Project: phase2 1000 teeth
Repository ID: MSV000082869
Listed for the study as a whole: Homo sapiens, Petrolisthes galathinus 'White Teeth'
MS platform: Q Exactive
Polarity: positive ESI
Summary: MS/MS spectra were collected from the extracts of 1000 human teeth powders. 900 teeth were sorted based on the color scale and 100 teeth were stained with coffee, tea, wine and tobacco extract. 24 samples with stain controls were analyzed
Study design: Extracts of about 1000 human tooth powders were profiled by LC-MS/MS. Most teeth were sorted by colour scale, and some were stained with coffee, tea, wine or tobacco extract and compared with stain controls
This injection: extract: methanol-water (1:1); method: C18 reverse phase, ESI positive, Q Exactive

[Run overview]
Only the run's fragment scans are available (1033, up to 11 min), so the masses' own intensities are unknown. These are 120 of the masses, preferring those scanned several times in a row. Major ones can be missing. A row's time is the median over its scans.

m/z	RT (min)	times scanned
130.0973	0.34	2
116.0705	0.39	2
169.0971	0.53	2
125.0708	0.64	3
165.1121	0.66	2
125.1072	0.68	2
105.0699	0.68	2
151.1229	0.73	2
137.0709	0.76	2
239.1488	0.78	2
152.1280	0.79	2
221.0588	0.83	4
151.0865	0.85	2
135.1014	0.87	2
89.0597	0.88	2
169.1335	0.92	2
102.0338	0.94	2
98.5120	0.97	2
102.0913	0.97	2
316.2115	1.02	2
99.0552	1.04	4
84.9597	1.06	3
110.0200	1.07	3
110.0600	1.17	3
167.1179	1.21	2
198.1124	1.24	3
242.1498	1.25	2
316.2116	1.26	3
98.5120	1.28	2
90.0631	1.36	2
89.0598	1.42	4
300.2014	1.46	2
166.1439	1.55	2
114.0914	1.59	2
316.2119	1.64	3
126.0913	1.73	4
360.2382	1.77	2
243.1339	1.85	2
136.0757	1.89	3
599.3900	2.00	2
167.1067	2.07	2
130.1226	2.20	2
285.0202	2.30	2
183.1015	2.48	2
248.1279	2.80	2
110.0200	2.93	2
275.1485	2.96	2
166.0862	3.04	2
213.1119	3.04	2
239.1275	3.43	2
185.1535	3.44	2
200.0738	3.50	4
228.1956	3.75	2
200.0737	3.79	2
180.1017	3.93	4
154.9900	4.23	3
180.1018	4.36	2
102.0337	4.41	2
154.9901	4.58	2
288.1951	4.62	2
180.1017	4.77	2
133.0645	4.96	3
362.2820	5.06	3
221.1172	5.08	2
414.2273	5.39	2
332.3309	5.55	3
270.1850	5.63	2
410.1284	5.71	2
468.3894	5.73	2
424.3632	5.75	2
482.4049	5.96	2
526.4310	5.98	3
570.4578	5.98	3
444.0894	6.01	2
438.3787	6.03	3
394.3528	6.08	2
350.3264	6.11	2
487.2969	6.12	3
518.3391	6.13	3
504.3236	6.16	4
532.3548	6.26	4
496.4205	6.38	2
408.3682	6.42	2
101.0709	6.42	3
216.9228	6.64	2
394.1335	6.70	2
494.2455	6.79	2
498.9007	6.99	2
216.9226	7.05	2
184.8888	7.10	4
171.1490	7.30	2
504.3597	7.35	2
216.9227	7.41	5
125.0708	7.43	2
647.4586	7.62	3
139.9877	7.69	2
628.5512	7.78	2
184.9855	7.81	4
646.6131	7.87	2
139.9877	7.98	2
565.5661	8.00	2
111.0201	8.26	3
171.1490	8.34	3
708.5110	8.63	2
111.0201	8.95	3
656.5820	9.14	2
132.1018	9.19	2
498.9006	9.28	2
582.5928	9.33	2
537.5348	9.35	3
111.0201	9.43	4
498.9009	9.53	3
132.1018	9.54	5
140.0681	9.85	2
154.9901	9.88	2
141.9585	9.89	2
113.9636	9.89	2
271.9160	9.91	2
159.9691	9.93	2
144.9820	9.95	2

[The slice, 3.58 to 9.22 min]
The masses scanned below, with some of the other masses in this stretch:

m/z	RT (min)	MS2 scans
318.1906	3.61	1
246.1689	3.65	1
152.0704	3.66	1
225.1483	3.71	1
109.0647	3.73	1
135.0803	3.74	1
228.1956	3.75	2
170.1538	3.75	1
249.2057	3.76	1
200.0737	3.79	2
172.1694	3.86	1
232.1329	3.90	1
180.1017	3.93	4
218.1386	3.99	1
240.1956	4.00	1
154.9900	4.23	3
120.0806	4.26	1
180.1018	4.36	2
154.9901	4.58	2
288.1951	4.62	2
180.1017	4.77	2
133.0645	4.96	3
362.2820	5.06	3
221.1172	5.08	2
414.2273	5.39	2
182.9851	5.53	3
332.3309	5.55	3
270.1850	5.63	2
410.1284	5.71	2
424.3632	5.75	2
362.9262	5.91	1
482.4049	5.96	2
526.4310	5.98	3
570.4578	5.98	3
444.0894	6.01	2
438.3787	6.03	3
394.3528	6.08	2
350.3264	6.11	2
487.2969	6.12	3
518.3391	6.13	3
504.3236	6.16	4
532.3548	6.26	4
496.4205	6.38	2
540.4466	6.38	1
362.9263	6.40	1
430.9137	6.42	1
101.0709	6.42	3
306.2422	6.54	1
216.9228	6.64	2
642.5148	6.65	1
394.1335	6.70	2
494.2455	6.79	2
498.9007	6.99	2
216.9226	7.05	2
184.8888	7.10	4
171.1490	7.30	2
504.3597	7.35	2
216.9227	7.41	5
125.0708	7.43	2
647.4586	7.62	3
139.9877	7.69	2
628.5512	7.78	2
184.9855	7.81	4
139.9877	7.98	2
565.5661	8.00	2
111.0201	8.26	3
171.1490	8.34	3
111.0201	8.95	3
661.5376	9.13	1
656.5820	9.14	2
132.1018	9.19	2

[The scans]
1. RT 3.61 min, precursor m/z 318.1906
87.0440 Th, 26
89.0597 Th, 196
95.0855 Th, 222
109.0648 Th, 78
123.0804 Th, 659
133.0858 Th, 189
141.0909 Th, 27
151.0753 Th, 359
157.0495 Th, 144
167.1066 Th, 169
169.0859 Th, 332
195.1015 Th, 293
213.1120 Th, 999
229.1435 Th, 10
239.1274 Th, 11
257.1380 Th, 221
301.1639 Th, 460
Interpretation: Assigned product ions: 301.1639 C15H25O6+, 213.1120 C11H17O4+, 169.0859 C9H13O3+, 151.0753 C9H11O2+, 123.0804 C8H11O+, 95.0855 C7H11+. Ion C15H28NO6+, likely [M+NH4]+ of C15H24O6; structure open.

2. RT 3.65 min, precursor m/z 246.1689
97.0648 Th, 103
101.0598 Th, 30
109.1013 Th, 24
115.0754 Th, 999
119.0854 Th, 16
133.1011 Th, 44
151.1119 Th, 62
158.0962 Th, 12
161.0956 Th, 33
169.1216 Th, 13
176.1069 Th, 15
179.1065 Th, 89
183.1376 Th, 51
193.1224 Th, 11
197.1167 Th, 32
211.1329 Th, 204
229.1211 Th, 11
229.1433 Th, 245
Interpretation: Peaks explained: 229.1433 C12H21O4+, 211.1329 C12H19O3+, 115.0754 C6H11O2+, 97.0648 C6H9O+. Composition C12H24NO4+; not identified further.

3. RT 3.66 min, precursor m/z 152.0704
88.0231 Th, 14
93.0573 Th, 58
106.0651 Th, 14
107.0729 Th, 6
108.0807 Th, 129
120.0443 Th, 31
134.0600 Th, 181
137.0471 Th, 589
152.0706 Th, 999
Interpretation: Peaks explained: 134.0600 C8H8NO+, 108.0807 C7H10N+. Composition C8H10NO2+; not identified further. Class: Benzene and substituted derivatives. May be an in-source fragment.

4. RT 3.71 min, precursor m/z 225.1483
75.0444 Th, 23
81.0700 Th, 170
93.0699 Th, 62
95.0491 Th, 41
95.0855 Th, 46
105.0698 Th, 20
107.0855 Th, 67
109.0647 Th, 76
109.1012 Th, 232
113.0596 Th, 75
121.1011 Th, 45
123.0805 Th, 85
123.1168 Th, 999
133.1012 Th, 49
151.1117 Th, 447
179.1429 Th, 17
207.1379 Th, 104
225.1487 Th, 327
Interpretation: Assigned ions: 151.1117 C10H15O+, 123.1168 C9H15+, 109.1012 C8H13+, 81.0700 C6H9+. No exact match. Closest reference: Geranic acid, CC(C)=CCCC(C)=CC(=O)O ([M+H]+ 169.1223), shifted by +56.0262 (+C3H4O). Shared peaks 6, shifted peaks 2. That gives C13H20O3 ([M+H]+). The formula is firmer than the structure.

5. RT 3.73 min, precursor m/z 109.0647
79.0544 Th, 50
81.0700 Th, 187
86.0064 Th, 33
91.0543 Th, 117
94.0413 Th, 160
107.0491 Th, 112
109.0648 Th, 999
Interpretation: Composition C7H9O+; not identified further. Class: Phenols.

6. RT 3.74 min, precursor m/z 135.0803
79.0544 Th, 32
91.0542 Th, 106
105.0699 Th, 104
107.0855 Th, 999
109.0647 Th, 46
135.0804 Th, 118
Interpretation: Fragment formulas: 109.0647 C7H9O+, 107.0855 C8H11+, 105.0699 C8H9+, 91.0542 C7H7+. Composition C9H11O+; not identified further. Class: Benzene and substituted derivatives.

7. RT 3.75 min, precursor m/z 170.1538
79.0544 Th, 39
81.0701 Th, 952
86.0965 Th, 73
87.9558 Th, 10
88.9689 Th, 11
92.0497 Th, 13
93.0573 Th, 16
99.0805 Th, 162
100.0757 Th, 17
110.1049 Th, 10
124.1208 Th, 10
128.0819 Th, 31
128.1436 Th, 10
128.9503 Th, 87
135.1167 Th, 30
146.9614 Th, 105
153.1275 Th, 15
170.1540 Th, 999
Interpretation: Composition C10H20NO+; not identified further.

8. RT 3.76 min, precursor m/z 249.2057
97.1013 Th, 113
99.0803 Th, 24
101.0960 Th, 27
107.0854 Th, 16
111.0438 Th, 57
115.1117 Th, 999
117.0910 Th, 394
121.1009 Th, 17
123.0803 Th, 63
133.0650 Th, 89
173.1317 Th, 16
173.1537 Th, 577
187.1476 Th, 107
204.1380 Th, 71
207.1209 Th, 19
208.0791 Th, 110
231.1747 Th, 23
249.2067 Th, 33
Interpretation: Fragment formulas: 173.1537 C10H21O2+, 115.1117 C7H15O+. Ion C13H29O4+, likely [M+H]+ of C13H28O4; structure open. Class: Organooxygen compounds.
Chance of each structure for C13H28O4 [M+H]+:
Tri(propylene glycol) butyl ether, CCCCOCC(C)OCC(C)OCC(C)O: 0.18
2-[2-(2-butoxypropoxy)propoxy]propan-1-ol, CCCCOC(C)COC(C)COC(C)CO: 0.05
3-[3-(3-butoxypropoxy)propoxy]propan-1-ol, CCCCOCCCOCCCOCCCO: 0.04
none of these: 0.73

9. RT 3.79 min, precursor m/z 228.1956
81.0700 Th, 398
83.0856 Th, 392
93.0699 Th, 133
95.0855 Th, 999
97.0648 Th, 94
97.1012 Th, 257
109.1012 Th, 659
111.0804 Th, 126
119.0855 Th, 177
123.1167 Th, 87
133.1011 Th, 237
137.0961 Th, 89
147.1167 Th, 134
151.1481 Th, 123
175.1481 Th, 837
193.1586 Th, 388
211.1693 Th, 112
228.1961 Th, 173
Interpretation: Assigned product ions: 193.1586 C13H21O+, 175.1481 C13H19+, 109.1012 C8H13+, 95.0855 C7H11+, 83.0856 C6H11+, 81.0700 C6H9+. Composition C13H26NO2+; not identified further. Class: Fatty Acyls.

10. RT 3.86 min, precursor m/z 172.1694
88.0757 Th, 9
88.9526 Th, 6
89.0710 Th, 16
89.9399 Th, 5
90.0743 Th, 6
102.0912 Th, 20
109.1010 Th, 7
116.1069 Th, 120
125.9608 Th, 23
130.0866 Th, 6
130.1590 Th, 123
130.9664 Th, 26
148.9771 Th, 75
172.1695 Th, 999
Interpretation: Ion C10H22NO+, likely [M+H]+ of C10H21NO; structure open. Class: Carboxylic acids and derivatives.
Chance of each structure for C10H21NO [M+H]+:
N,N-Dibutylacetamide, CCCCN(CCCC)C(C)=O: 0.17
none of these: 0.83

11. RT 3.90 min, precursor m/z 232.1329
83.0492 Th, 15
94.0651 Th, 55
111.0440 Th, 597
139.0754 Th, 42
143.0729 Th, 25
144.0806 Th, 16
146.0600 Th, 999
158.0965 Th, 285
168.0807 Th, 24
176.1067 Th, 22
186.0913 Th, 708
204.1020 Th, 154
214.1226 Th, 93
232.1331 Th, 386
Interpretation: Ion C14H18NO2+, likely [M+H]+ of C14H17NO2; structure open.

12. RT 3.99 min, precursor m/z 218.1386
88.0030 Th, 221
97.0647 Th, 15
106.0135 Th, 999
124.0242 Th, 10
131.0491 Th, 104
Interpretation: Peaks explained: 106.0135 C2H4NO4+, 88.0030 C2H2NO3+. Composition C10H20NO4+; not identified further.

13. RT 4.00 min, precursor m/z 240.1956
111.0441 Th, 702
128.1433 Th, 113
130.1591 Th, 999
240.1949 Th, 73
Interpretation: Assigned ions: 130.1591 C8H20N+, 128.1433 C8H18N+, 111.0441 C6H7O2+. Ion C14H26NO2+, likely [M+H]+ of C14H25NO2; structure open.
Chance of each structure for C14H25NO2 [M+H]+:
[5-[(octylamino)methyl]furan-2-yl]methanol, CCCCCCCCNCc1ccc(CO)o1: 0.45
[5-[(dibutylamino)methyl]furan-2-yl]methanol, CCCCN(CCCC)Cc1ccc(CO)o1: 0.24
[5-[[bis(2-methylpropyl)amino]methyl]furan-2-yl]methanol, CC(C)CN(Cc1ccc(CO)o1)CC(C)C: 0.04
none of these: 0.27

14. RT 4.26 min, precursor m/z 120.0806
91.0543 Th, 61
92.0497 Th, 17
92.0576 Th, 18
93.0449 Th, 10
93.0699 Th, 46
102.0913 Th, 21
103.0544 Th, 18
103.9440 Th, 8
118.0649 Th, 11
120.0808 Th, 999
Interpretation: Assigned ions: 93.0699 C7H9+, 91.0543 C7H7+. Composition C8H10N+; not identified further.

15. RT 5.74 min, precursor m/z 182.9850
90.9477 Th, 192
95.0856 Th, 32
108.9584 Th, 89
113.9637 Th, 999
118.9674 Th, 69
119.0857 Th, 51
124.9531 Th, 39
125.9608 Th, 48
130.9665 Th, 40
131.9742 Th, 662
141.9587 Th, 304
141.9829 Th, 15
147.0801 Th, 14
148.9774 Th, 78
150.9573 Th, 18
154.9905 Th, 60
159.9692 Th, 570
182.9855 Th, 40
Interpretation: Reads as inorganic or metal-containing ion.

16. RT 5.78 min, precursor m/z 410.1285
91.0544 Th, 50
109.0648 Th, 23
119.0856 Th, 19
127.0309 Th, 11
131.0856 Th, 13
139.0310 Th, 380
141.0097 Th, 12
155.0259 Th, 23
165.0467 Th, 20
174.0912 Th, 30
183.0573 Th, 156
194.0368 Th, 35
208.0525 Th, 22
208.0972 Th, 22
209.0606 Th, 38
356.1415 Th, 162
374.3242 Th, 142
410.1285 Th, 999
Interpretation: Ion C21H26Cl2NO3+, likely [M+H]+ of C21H25Cl2NO3; structure open. This scan alone may not settle the call.

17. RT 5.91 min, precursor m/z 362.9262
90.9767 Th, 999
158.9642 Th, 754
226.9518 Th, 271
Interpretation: Reads as salt cluster ion.

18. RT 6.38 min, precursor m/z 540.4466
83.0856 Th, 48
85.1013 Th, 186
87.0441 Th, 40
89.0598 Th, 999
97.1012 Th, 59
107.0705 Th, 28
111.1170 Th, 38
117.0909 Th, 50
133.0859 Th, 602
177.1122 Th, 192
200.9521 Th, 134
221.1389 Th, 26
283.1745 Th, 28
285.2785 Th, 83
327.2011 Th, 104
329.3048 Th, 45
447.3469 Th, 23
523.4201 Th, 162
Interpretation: Mass differences fit NH3 to 523.4201. Peaks explained: 523.4201 C28H59O8+, 327.2011 C14H31O8+, 85.1013 C6H13+. Tentatively CCCCCCCCCCCCCCOCCOCCOCCOCCOCCOCCOCCO or a related isomer (C28H58O8, [M+NH4]+). Class: Organooxygen compounds.

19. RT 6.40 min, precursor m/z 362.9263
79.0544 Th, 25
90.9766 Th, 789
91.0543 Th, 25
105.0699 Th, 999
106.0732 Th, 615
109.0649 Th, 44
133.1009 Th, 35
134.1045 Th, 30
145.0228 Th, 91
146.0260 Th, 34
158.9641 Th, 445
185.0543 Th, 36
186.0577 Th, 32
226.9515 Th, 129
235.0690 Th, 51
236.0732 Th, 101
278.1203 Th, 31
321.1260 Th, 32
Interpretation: Reads as salt cluster ion.

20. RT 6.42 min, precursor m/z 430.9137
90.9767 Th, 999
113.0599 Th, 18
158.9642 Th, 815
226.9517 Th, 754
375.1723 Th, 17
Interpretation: Reads as salt cluster ion.

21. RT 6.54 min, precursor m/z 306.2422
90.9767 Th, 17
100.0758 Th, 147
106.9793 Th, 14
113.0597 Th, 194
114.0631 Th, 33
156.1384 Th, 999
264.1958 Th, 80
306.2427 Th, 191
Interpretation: Fragment formulas: 264.1958 C16H26NO2+, 156.1384 C9H18NO+, 113.0597 C6H9O2+, 100.0758 C5H10NO+. Composition C19H32NO2+; not identified further.

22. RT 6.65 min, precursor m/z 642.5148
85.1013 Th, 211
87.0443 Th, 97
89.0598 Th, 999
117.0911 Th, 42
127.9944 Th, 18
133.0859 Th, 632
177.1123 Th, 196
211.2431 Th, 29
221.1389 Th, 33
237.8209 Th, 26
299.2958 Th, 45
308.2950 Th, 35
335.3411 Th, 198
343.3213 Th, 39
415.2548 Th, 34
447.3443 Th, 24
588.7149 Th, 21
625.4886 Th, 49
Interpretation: Fragments: 133.0859 C6H13O3+, 89.0598 C4H9O2+, 85.1013 C6H13+. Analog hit: Polidocanol | CCCCCCCCCCCCOCCOCCOCCOCCOCCOCCOCCOCCOCCO | [M+NH4]+ | delta +42.0470 | +C3H6. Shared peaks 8, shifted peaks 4. Formula C33H68O10, [M+NH4]+. The link is tentative.

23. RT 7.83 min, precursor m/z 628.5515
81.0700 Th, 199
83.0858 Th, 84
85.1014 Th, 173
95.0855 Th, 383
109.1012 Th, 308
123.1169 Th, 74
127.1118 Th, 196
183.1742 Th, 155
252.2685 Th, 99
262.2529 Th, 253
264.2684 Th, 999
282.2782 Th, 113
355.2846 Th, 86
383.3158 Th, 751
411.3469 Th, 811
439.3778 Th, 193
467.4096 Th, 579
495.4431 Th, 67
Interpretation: Peaks explained: 467.4096 C29H55O4+, 411.3469 C25H47O4+, 383.3158 C23H43O4+, 264.2684 C18H34N+. Composition C37H74NO6+; not identified further.

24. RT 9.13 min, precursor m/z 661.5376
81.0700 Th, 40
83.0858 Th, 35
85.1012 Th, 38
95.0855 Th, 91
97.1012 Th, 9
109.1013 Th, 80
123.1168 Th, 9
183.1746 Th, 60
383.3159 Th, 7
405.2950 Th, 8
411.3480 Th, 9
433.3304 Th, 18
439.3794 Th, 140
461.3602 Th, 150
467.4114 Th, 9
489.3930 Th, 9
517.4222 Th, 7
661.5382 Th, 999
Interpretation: Fragments: 461.3602 C27H50NaO4+, 439.3794 C27H51O4+, 95.0855 C7H11+. Tentative composition C39H74NaO6+.

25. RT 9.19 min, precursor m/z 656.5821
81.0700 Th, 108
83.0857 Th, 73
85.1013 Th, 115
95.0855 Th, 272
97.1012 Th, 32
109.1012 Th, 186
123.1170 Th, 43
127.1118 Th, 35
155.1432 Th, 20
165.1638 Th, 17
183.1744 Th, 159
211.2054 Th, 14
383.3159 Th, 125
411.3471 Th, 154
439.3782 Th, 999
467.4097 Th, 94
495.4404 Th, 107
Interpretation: Fragment formulas: 439.3782 C27H51O4+, 183.1744 C12H23O+, 109.1012 C8H13+, 95.0855 C7H11+. Level 3: TG 36:0 | C39H74O6 | [M+NH4]+. Sum composition; the individual chains are not resolved.

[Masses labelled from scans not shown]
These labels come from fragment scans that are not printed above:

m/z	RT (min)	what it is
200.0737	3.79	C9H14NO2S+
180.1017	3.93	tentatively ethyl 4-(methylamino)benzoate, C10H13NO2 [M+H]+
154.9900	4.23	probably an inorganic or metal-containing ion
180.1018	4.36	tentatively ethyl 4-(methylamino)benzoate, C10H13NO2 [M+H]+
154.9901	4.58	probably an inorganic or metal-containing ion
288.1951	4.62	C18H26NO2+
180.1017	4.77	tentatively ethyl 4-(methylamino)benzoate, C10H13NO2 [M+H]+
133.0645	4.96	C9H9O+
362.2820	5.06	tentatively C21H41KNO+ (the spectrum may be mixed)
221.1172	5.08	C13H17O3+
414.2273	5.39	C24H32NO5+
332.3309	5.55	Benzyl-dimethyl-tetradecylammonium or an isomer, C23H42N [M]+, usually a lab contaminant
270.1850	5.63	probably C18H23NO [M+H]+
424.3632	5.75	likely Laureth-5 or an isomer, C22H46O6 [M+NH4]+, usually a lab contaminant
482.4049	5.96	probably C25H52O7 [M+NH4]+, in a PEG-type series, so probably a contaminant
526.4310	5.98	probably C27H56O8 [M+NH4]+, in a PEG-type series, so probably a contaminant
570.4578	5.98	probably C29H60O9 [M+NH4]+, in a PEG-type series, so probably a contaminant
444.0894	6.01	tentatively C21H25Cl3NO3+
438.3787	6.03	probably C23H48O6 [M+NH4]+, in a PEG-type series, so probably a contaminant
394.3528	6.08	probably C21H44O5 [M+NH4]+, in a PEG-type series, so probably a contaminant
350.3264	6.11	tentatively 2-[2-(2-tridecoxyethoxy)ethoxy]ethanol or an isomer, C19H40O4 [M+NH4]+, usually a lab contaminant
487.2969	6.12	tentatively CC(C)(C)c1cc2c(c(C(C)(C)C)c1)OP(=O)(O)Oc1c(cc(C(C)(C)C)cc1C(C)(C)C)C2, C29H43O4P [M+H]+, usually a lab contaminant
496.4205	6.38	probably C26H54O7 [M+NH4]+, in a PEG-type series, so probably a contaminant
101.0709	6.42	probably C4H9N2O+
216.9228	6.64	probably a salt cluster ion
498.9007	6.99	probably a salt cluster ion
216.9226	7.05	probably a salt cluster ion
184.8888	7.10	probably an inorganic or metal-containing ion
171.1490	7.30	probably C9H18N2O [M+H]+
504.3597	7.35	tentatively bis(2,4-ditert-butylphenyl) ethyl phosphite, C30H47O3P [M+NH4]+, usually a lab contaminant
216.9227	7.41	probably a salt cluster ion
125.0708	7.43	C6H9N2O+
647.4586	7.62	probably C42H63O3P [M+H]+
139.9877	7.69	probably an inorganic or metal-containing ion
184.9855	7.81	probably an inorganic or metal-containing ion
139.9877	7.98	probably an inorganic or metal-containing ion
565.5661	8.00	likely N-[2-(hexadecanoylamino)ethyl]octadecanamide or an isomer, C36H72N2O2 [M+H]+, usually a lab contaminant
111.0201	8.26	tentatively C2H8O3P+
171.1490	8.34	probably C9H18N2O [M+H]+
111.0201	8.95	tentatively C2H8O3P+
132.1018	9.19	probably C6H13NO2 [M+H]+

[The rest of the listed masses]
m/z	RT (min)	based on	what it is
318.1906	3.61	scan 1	probably C15H24O6 [M+NH4]+
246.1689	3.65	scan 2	C12H24NO4+
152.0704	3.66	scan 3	C8H10NO2+
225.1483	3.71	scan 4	probably C13H20O3 [M+H]+
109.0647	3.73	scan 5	C7H9O+
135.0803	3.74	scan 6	C9H11O+
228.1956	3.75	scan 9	C13H26NO2+
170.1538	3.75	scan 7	C10H20NO+
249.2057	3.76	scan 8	probably C13H28O4 [M+H]+
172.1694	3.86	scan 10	probably C10H21NO [M+H]+
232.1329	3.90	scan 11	probably C14H17NO2 [M+H]+
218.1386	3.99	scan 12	C10H20NO4+
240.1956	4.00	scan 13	probably C14H25NO2 [M+H]+
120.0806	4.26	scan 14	C8H10N+
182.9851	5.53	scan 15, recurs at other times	probably an inorganic or metal-containing ion (perhaps background, or a peak's tail)
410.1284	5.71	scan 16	probably C21H25Cl2NO3 [M+H]+
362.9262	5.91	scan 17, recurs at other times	probably a salt cluster ion (perhaps background, or a peak's tail)
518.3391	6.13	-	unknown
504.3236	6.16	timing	probably [M+NH4]+ of the molecule that gives 487.2969 (C29H43O4P), usually a lab contaminant
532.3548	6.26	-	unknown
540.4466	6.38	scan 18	tentatively CCCCCCCCCCCCCCOCCOCCOCCOCCOCCOCCOCCO or an isomer, C28H58O8 [M+NH4]+, usually a lab contaminant
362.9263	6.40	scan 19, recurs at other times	probably a salt cluster ion (perhaps background, or a peak's tail)
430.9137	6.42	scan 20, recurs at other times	probably a salt cluster ion (perhaps background, or a peak's tail)
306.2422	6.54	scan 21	C19H32NO2+
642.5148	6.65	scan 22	probably C33H68O10 [M+NH4]+
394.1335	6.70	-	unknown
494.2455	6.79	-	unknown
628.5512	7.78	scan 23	C37H74NO6+
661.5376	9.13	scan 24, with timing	probably [M+Na]+ of the molecule that gives 656.5820 (TG 36:0)
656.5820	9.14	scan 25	TG 36:0, C39H74O6 [M+NH4]+

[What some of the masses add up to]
- At 6.12 min, 2 masses probably come from one molecule, tentatively CC(C)(C)c1cc2c(c(C(C)(C)C)c1)OP(=O)(O)Oc1c(cc(C(C)(C)C)cc1C(C)(C)C)C2 (C29H43O4P), usually a lab contaminant: 487.2969 [M+H]+ and 504.3236 [M+NH4]+.
- At 9.14 min, 2 masses probably come from one molecule, TG 36:0 (C39H74O6): 656.5820 [M+NH4]+ and 661.5376 [M+Na]+.